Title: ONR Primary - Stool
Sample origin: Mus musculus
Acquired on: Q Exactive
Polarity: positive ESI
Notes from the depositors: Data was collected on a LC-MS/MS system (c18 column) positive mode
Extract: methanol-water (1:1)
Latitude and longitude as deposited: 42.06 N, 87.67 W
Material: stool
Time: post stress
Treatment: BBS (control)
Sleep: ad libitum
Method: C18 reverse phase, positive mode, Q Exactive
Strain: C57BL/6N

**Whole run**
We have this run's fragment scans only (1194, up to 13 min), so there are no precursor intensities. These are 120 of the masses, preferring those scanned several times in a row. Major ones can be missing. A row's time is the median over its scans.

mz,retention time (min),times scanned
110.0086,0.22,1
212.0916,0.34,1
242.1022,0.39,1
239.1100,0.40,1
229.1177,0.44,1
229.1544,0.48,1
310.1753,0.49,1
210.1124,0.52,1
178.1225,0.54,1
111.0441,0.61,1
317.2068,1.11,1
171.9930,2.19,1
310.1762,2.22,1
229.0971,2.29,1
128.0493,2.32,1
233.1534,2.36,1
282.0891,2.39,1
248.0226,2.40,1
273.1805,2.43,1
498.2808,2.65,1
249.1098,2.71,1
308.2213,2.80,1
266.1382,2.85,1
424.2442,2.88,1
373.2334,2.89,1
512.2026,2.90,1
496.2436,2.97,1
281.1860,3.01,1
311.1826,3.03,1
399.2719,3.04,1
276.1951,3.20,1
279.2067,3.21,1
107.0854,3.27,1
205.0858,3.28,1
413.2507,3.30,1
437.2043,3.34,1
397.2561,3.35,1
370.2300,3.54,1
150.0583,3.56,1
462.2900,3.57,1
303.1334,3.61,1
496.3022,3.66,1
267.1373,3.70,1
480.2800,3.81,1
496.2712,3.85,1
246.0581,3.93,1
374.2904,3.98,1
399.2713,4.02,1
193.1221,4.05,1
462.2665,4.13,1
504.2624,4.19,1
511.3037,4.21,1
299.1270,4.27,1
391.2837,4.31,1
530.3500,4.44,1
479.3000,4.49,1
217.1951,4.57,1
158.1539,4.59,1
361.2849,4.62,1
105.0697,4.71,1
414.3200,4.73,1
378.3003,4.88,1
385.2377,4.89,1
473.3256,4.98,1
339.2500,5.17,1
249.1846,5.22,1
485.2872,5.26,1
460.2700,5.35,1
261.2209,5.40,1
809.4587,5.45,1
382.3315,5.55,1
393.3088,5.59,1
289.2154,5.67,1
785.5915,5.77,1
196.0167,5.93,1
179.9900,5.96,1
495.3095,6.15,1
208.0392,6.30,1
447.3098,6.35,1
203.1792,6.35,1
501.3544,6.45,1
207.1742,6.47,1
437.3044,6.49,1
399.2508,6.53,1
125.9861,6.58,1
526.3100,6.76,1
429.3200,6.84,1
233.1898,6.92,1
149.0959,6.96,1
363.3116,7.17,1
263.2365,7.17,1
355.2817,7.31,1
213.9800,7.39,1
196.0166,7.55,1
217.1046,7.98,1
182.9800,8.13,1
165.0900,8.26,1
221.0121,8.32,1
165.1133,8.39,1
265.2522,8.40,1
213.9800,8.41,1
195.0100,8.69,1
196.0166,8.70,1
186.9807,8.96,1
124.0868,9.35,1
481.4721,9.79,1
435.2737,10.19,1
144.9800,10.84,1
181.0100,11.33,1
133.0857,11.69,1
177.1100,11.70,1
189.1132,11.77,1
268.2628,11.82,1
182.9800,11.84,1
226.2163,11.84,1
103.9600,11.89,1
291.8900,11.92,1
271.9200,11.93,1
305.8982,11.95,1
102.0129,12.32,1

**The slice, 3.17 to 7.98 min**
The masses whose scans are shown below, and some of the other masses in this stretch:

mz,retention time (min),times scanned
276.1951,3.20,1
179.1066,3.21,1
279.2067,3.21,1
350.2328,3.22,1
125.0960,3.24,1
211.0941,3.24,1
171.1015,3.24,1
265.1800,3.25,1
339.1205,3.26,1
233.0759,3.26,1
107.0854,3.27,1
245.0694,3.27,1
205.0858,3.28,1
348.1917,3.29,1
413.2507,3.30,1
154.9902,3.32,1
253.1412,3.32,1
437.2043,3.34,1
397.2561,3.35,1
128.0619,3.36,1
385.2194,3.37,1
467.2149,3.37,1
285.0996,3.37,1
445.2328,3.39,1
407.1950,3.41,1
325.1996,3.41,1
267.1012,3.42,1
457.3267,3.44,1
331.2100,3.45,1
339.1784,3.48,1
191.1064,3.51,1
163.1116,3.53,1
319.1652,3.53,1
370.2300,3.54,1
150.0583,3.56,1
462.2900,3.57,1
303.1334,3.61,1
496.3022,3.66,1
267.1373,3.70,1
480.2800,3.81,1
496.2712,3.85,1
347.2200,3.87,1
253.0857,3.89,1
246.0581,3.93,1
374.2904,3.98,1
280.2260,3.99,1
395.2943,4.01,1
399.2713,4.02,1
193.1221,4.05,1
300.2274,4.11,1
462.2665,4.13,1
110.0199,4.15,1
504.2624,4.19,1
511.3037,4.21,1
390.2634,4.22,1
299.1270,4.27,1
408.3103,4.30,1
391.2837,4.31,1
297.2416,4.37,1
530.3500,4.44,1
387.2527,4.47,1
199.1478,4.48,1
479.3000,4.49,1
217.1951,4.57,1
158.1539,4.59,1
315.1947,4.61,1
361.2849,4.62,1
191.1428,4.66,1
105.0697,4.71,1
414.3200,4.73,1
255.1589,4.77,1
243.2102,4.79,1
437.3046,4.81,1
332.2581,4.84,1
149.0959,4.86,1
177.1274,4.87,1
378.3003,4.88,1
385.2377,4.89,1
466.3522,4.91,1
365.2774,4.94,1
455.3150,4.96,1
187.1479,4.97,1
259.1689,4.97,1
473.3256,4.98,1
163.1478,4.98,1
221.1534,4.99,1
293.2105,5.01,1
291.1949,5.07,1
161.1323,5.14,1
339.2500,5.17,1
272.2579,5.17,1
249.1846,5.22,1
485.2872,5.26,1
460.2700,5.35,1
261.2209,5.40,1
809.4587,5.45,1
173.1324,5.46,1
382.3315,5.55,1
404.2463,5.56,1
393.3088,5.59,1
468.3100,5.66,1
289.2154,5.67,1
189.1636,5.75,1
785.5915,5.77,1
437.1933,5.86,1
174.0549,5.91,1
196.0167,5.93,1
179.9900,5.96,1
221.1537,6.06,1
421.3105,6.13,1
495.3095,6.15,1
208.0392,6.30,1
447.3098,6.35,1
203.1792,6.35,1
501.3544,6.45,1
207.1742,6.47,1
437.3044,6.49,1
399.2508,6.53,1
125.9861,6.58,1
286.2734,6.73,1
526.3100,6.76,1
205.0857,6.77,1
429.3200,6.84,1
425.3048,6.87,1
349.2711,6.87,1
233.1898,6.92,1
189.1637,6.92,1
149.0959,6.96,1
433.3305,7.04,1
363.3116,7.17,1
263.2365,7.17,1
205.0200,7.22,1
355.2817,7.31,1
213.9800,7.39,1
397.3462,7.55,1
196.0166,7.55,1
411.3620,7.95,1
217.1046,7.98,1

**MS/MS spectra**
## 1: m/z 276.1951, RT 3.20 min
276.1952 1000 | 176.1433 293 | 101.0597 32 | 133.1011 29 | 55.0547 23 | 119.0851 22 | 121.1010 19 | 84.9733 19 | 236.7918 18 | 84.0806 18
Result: Composition C17H26NO2+; not identified further.

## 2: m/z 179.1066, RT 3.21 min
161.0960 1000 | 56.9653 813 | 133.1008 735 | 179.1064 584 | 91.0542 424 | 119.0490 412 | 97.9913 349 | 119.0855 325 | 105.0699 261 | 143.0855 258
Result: Precursor loses H2O to 161.0960, 2 H2O to 143.0855, CH2O2 to 133.1008, C2H4O2 to 119.0855. Ion C11H15O2+, likely [M+H]+ of C11H14O2; structure open.

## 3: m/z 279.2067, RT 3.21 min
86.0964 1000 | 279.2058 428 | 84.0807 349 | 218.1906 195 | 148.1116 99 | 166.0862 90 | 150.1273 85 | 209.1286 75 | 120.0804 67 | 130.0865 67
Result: Best ion formula, uncertain: C16H27N2O2+. This scan alone may not settle the call.

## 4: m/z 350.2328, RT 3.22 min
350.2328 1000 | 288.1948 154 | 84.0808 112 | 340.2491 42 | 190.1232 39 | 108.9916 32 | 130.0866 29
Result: Best ion formula, uncertain: C20H32NO4+.
Candidates, with the chance of each: CC1CCCC2(C)CC3OC(=O)C(CN(C)CC4OCCO4)C3C=C12 as [M+H]+: 0.17; CC(C)(C)OC(=O)C1CCC[N+]1(C)CCOCCOc1ccccc1 as [M]+: 0.04; something else: 0.79

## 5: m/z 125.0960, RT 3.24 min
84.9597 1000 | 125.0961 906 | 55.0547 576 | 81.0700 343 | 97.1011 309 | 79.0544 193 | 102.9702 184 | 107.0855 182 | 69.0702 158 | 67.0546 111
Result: Precursor loses H2O to 107.0855, CO to 97.1011, C2H6O to 79.0544. Ion C8H13O+, likely [M+H]+ of C8H12O; structure open.

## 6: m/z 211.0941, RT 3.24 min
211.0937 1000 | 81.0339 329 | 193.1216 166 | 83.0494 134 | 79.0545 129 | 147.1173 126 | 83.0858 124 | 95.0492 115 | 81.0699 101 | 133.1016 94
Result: Small ions: 83.0858 C6H11+, 83.0494 C5H7O+, 81.0699 C6H9+.

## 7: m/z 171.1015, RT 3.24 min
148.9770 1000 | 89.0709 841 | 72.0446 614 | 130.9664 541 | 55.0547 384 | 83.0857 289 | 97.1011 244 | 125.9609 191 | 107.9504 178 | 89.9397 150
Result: Precursor loses C2H2O3 to 97.1011. Composition C9H15O3+; not identified further. Some main peaks are unassigned, so the spectrum may be mixed.

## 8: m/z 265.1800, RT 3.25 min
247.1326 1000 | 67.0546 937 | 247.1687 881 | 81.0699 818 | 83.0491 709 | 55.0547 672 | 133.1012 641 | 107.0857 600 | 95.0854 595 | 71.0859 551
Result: Precursor loses H2O to 247.1687. Composition C16H25O3+; not identified further.
Candidates for C16H24O3 [M+H]+, with the chance of each: dinor-OPDA, CCC=CCC1C(=O)C=CC1CCCCCC(=O)O: 0.15; something else: 0.85

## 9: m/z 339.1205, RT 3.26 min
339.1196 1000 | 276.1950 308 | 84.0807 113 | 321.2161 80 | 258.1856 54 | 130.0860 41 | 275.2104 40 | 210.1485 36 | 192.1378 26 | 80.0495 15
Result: Small ions: 130.0860 C6H12NO2+, 84.0807 C5H10N+. Often a marker: 84.0807 (lysine or pipecolate immonium); isomers are possible.

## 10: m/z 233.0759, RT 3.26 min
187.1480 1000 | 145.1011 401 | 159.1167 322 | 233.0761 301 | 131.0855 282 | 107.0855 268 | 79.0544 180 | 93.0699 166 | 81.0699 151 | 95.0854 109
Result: Small ions: 145.1011 C11H13+, 131.0855 C10H11+, 107.0855 C8H11+, 93.0699 C7H9+, 79.0544 C6H7+.

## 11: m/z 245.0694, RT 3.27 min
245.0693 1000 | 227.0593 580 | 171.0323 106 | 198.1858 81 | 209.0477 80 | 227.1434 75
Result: Precursor loses H2O to 227.0593, 2 H2O to 209.0477.

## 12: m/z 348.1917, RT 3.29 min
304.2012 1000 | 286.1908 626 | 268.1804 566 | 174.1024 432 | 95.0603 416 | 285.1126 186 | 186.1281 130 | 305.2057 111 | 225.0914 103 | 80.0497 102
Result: Precursor loses CO2 to 304.2012. Small ions: 174.1024 C10H12N3+, 95.0603 C5H7N2+, 80.0497 C5H6N+. Ranked ion formulas (unconfirmed): C18H26N3O4+, score 0.87. The first would be C18H25N3O4 as [M+H]+.

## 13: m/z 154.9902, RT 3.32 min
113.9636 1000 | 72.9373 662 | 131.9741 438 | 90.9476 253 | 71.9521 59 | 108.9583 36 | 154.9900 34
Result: Reads as inorganic or metal-containing ion.

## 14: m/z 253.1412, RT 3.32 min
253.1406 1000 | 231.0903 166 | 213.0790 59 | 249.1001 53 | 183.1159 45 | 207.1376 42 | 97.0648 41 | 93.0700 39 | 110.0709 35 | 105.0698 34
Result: Small ions: 110.0709 C5H8N3+, 97.0648 C6H9O+. Often a marker: 110.0709 (histidine immonium); isomers are possible.

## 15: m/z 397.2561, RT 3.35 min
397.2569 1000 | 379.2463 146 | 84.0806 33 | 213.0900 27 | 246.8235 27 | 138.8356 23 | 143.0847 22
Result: Precursor loses H2O to 379.2463. Small ions: 84.0806 C5H10N+. Often a marker: 84.0806 (lysine or pipecolate immonium); isomers are possible.

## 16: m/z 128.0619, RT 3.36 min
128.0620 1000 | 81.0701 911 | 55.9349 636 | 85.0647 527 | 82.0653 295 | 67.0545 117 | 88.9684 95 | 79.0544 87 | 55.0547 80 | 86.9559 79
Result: Unassigned.

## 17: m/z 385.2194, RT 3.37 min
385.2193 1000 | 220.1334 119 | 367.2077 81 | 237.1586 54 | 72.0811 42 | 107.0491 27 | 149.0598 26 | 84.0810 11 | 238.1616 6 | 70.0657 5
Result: Small ions: 107.0491 C7H7O+, 84.0810 C5H10N+, 72.0811 C4H10N+.

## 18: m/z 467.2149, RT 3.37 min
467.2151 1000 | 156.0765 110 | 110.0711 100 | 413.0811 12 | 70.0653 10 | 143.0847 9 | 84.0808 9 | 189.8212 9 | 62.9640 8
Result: [M+Na]+ of C24H32N2O6; best candidate, uncertain: JBIR-94, COc1cc(CCC(=O)NCCCCNC(=O)CCc2ccc(O)c(OC)c2)ccc1O. This ion alone may not settle the call.

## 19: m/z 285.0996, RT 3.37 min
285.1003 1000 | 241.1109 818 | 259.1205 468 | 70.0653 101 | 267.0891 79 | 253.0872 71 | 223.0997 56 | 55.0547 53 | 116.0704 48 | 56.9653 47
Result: Precursor loses CO2 to 241.1109. Small ions: 116.0704 C5H10NO2+, 70.0653 C4H8N+, 55.0547 C4H7+.

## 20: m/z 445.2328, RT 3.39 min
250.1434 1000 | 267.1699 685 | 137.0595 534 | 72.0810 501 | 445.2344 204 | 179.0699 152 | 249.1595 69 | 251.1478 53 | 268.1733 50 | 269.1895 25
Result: Elutes with scan 18, and the two masses fit one molecule, C24H32N2O6, as [M+Na]+ there and [M+H]+ here. [M+H]+ of C24H32N2O6; best candidate, uncertain: JBIR-94, COc1cc(CCC(=O)NCCCCNC(=O)CCc2ccc(O)c(OC)c2)ccc1O. Class: Phenols.
Candidates for C24H32N2O6 [M+H]+, with the chance of each: JBIR-94, COc1cc(CCC(=O)NCCCCNC(=O)CCc2ccc(O)c(OC)c2)ccc1O: 0.70; something else: 0.30

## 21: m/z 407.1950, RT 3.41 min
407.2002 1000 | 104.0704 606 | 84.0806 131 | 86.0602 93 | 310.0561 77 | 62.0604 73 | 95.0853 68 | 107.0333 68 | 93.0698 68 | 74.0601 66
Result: Small ions: 104.0704 C4H10NO2+, 95.0853 C7H11+, 86.0602 C4H8NO+, 84.0806 C5H10N+, 62.0604 C2H8NO+. Often a marker: 84.0806 (lysine or pipecolate immonium); isomers are possible. Ranked ion formulas (unconfirmed): C24H27N2O4+, score 0.22.

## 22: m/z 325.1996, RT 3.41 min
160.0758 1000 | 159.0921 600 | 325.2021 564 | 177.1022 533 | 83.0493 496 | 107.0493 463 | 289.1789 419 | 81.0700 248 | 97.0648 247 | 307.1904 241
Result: Precursor loses H2O to 307.1904, 2 H2O to 289.1789. Best ion formula, uncertain: C18H29O5+. This ion alone may not settle the call.

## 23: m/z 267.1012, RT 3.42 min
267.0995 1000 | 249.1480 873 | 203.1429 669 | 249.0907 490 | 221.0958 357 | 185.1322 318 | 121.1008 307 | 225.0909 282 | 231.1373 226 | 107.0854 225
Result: Precursor loses H2O to 249.0907, C2H2O to 225.0909, CH2O2 to 221.0958.

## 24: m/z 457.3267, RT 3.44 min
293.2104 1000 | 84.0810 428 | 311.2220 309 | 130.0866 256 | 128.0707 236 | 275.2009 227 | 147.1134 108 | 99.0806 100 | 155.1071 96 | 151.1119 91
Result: Best ion formula, uncertain: C24H45N2O6+. This scan alone may not settle the call.

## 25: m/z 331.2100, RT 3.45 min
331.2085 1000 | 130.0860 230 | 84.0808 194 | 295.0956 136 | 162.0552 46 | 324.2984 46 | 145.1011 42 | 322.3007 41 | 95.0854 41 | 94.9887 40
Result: Small ions: 145.1011 C11H13+, 130.0860 C6H12NO2+, 95.0854 C7H11+, 84.0808 C5H10N+. Often a marker: 84.0808 (lysine or pipecolate immonium); isomers are possible.

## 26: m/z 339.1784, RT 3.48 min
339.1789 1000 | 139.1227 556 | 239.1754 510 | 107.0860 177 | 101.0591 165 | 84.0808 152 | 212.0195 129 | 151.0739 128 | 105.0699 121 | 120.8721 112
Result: Small ions: 139.1227 C8H15N2+, 107.0860 C8H11+, 105.0699 C8H9+, 84.0808 C5H10N+. Often a marker: 84.0808 (lysine or pipecolate immonium); isomers are possible.

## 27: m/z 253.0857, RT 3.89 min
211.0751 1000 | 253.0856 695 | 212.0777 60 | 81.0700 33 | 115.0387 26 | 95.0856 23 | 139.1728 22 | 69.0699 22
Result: Composition C16H13O3+; not identified further.

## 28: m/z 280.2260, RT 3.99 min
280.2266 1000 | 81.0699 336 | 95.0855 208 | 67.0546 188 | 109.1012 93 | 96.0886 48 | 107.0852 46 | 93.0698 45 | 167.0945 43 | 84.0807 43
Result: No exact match. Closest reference: FA 18:2;O ([M+H-H2O]+ 279.2319), shifted by +0.9952 (+N -CH). Ion formula C17H30NO2+. The formula is firmer than the structure.

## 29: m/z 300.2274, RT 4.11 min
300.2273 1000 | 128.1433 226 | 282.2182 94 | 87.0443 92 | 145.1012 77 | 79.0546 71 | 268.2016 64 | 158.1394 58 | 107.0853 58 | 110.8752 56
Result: Ion C15H30N3O3+; neutral C15H29N3O3, RDBE 3; structure open.

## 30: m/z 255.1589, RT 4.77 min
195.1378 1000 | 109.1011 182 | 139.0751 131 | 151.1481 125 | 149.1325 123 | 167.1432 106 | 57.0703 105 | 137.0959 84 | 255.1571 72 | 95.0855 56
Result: Composition C14H23O4+; not identified further.

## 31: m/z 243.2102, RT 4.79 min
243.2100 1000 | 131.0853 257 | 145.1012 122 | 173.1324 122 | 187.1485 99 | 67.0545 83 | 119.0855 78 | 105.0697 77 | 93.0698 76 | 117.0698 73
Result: Composition C18H27+; not identified further.

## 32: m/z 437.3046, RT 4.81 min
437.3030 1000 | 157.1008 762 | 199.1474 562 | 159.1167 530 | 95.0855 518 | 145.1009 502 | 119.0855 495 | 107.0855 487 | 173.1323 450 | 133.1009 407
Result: Composition C29H41O3+; not identified further.

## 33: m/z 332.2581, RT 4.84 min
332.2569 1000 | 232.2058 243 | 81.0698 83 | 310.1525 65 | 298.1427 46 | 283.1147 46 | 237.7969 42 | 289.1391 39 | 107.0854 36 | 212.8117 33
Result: Composition C21H34NO2+; not identified further.

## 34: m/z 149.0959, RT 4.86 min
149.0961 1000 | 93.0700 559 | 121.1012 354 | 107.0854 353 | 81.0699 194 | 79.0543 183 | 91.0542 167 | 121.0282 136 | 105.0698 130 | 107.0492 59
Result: Composition C10H13O+; not identified further.
Candidates for C10H14O2 [M+H-H2O]+, with the chance of each: 4-cyclohexa-1,5-dien-1-ylbutanoic acid, O=C(O)CCCC1=CCCC=C1: 0.04; something else: 0.96

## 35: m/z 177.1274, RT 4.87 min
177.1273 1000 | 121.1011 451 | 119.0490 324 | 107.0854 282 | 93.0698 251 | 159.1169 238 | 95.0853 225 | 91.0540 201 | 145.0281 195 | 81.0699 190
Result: Composition C12H17O+; not identified further.

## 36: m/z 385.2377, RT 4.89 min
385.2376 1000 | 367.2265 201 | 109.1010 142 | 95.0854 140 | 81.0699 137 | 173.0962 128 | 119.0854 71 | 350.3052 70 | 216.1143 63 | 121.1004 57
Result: Best ion formula, uncertain: C24H33O4+.

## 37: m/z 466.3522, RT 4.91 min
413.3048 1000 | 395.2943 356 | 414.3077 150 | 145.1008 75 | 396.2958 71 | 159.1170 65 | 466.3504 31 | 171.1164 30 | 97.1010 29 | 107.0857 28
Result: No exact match. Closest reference: trihydroxycholestanoic acid, CC(CCCC(C)C1CCC2C3C(O)CC4CC(O)CCC4(C)C3CC(O)C12C)C(=O)O ([M+NH4]+ 468.3684), shifted by -2.0157 (-H2). Formula C27H44O5, [M+NH4]+. Treat the relationship as a lead only.

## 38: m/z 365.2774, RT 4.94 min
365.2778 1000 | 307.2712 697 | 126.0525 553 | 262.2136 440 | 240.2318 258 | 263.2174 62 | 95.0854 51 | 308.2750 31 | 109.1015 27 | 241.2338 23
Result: Lauramidopropyl betaine, CCCCCCCCCCCC(=O)NCCC[N+](C)(C)CC(=O)[O-] or a close isomer (C19H38N2O3, [M+Na]+).

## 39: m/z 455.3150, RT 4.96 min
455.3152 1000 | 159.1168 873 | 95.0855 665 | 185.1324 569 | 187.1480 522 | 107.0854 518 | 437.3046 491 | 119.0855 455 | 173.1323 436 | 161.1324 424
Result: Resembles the [M+H-H2O]+ spectrum of Asiatic Acid (CC1CCC2(C(=O)O)CCC3(C)C(=CCC4C5(C)CC(O)C(O)C(C)(CO)C5CCC43C)C2C1C, m/z 471.3469); the precursor differs by -CH4. Ion formula C29H43O4+. Treat the relationship as a lead only.

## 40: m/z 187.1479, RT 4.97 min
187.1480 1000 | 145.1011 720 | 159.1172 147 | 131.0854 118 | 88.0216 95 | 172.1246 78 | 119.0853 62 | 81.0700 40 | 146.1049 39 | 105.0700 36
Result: Composition C14H19+; not identified further. Possibly formed in the source.

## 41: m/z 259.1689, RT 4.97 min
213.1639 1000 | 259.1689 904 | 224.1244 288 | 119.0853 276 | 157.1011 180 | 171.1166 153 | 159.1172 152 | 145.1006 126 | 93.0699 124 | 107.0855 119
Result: Composition C17H23O2+; not identified further.

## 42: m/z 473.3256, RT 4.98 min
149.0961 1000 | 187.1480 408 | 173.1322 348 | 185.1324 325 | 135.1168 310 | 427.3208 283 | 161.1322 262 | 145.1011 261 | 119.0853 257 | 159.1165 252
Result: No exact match. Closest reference: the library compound, C=C(C)C1CCC2(C(=O)O)CCC3(C)C(CCC4C5(C)CCC(=O)C(C)(C)C5C(O)CC43C)C12 ([M+H]+ 471.3469), shifted by +1.9793 (+O -CH2). That gives C29H44O5 ([M+H]+). The scaffold is a hypothesis.

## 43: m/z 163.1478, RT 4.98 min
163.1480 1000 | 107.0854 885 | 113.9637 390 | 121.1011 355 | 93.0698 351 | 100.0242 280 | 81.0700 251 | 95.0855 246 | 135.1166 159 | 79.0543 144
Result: Composition C12H19+; not identified further.

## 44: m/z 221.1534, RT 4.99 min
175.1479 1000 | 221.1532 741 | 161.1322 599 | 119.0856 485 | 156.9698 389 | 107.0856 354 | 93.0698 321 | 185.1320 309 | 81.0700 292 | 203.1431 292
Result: Composition C14H21O2+; not identified further.

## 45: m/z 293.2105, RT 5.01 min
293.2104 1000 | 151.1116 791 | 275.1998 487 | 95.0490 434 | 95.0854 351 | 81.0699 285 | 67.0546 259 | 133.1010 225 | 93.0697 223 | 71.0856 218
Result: Composition C18H29O3+; not identified further.

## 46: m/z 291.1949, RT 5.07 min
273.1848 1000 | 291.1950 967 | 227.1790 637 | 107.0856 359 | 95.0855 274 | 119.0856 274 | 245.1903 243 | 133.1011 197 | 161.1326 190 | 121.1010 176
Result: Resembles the [M+H-2H2O]+ spectrum of FA 18:2;O3 (m/z 293.2111); the precursor differs by -H2. That gives C18H27O3+. The formula is firmer than the structure.

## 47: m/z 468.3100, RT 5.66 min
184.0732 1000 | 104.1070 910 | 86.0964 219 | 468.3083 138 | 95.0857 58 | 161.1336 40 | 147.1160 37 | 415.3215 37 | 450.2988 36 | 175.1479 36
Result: Composition C22H47NO7P+; not identified further.

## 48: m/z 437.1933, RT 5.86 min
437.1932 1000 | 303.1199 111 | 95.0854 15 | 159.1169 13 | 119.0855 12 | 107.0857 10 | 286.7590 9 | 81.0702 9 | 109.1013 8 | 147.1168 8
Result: Ion C24H30NaO6+, likely [M+Na]+ of C24H30O6; structure open.
Candidates for C24H30O6 [M+Na]+, with the chance of each: Eplerenone, COC(=O)C1CC2=CC(=O)CCC2(C)C23OC2CC2(C)C(CCC24CCC(=O)O4)C13: 0.26; Dimethyldibenzylidene sorbitol, Cc1ccc(C2OC3COC(c4ccc(C)c(C)c4)OC3C(C(O)CO)O2)cc1C: 0.09; Cc1ccc(C2C(O)C3(O)C(c4ccc(C(C)C)cc4)C(O)(C(O)CO)C23O)cc1: 0.07; Cc1ccc(C2OCC(C3OC(c4ccc(C)c(C)c4)OC3C(O)CO)O2)cc1C: 0.05; CCc1ccc(C2OC3COC(c4ccc(CC)cc4)OC3C(C(O)CO)O2)cc1: 0.04; something else: 0.49

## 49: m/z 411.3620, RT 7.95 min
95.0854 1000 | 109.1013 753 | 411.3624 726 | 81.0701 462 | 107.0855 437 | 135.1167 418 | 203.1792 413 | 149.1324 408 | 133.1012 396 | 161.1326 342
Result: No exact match. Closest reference: 24(S)-hydroxycholesterol, CC(C)C(O)CCC(C)C1CCC2C3CC=C4CC(O)CCC4(C)C3CCC12C ([M+H-H2O]+ 385.3465), shifted by +26.0157 (+C2H2). Ion formula C29H47O+. Likely change: C2H2 more (two carbons and a double bond). The formula is firmer than the structure.

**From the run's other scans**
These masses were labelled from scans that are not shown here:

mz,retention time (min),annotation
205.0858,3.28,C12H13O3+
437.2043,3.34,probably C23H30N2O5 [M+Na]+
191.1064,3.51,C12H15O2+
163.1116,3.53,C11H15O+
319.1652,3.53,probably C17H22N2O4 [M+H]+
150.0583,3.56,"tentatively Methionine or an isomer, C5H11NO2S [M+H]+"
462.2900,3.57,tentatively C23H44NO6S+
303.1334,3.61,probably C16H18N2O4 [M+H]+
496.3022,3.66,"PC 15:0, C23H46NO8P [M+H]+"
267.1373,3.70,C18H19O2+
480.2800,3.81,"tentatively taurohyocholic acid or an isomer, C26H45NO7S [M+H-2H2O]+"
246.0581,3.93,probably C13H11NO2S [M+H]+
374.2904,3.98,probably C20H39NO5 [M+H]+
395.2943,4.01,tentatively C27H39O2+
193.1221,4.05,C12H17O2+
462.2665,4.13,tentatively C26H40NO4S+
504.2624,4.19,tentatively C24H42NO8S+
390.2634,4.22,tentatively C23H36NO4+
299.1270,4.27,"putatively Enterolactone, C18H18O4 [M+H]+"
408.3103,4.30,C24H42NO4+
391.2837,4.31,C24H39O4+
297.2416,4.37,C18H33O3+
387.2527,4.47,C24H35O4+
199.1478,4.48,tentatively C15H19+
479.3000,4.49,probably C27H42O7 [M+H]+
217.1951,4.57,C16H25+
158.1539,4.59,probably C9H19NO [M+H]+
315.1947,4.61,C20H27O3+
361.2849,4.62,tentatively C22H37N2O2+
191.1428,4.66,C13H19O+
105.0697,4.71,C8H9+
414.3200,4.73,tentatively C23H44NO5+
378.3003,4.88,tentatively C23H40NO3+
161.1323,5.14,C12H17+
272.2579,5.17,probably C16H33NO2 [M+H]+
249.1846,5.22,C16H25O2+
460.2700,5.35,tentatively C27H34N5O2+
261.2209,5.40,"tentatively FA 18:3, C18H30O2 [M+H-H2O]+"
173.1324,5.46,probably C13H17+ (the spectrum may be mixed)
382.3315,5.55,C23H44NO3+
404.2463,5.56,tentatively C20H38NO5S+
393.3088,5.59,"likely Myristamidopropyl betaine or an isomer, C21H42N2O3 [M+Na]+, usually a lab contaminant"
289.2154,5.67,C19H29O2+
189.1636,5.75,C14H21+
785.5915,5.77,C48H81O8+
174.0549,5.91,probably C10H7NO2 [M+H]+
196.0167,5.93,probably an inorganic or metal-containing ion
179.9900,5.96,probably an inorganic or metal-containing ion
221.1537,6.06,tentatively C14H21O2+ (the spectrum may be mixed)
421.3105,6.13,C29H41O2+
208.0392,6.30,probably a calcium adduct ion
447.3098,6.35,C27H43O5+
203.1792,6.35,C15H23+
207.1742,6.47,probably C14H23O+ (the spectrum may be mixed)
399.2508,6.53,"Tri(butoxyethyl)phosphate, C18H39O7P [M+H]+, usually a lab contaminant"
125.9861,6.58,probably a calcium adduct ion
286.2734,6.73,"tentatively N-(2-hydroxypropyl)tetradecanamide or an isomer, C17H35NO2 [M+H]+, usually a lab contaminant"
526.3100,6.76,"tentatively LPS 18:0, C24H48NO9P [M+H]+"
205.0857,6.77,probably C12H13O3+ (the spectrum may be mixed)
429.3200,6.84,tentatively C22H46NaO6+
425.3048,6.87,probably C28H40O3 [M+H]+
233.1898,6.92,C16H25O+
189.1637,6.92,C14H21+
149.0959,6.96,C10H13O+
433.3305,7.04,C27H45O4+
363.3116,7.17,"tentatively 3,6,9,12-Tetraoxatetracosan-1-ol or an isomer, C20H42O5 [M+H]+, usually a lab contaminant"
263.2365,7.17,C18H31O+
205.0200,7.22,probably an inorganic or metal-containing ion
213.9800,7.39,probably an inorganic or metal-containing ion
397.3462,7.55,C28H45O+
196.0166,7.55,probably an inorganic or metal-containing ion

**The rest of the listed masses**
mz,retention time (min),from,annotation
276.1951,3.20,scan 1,C17H26NO2+
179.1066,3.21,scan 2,probably C11H14O2 [M+H]+
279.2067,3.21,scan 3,tentatively C16H27N2O2+
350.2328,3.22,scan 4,tentatively C20H32NO4+
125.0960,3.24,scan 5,probably C8H12O [M+H]+
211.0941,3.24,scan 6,unknown
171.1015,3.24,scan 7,probably C9H15O3+ (the spectrum may be mixed)
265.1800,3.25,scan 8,C16H25O3+
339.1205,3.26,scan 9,unknown
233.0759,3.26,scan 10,unknown
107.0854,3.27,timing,probably [M+H-H2O]+ of the molecule that gives 125.0960 (C8H12O)
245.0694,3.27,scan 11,unknown
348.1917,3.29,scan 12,unknown
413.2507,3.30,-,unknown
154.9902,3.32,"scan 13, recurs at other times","probably an inorganic or metal-containing ion (perhaps background, or a peak's tail)"
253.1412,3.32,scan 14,unknown
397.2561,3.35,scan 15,unknown
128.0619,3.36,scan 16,unknown
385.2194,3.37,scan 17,unknown
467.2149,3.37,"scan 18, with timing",probably [M+Na]+ of the molecule that gives 445.2328 (tentatively JBIR-94)
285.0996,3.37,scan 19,unknown
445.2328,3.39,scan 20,"tentatively JBIR-94, C24H32N2O6 [M+H]+"
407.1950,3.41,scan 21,unknown
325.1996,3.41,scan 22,tentatively C18H29O5+
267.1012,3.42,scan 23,unknown
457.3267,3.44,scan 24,tentatively C24H45N2O6+
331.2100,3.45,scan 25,unknown
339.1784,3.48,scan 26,unknown
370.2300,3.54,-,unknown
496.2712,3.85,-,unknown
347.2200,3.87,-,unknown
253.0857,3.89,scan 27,C16H13O3+
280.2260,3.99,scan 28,C17H30NO2+
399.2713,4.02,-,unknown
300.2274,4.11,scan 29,C15H30N3O3+
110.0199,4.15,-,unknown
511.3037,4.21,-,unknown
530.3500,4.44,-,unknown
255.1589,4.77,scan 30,C14H23O4+
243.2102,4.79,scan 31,C18H27+
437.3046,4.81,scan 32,C29H41O3+
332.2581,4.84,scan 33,C21H34NO2+
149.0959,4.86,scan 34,C10H13O+
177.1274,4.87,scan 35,C12H17O+
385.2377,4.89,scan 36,tentatively C24H33O4+
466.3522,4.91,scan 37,probably C27H44O5 [M+NH4]+
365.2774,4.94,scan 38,"Lauramidopropyl betaine or an isomer, C19H38N2O3 [M+Na]+, usually a lab contaminant"
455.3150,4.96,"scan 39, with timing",probably [M+H-H2O]+ of the molecule that gives 473.3256 (C29H44O5)
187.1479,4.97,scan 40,C14H19+
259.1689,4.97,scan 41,C17H23O2+
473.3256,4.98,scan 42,probably C29H44O5 [M+H]+
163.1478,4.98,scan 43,C12H19+
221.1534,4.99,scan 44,C14H21O2+
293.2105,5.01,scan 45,C18H29O3+
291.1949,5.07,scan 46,C18H27O3+
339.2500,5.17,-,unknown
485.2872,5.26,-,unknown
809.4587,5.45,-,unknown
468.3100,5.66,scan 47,C22H47NO7P+
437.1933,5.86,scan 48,probably C24H30O6 [M+Na]+
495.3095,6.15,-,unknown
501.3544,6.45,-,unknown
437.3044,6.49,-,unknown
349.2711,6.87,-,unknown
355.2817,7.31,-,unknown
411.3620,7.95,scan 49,C29H47O+
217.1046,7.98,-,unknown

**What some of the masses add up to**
- At 3.24 min, 2 masses probably come from one molecule, C8H12O: 125.0960 [M+H]+ and 107.0854 [M+H-H2O]+.
- At 3.39 min, 2 masses probably come from one molecule, tentatively JBIR-94 (C24H32N2O6): 445.2328 [M+H]+ and 467.2149 [M+Na]+.
- At 4.98 min, 2 masses probably come from one molecule, C29H44O5: 473.3256 [M+H]+ and 455.3150 [M+H-H2O]+.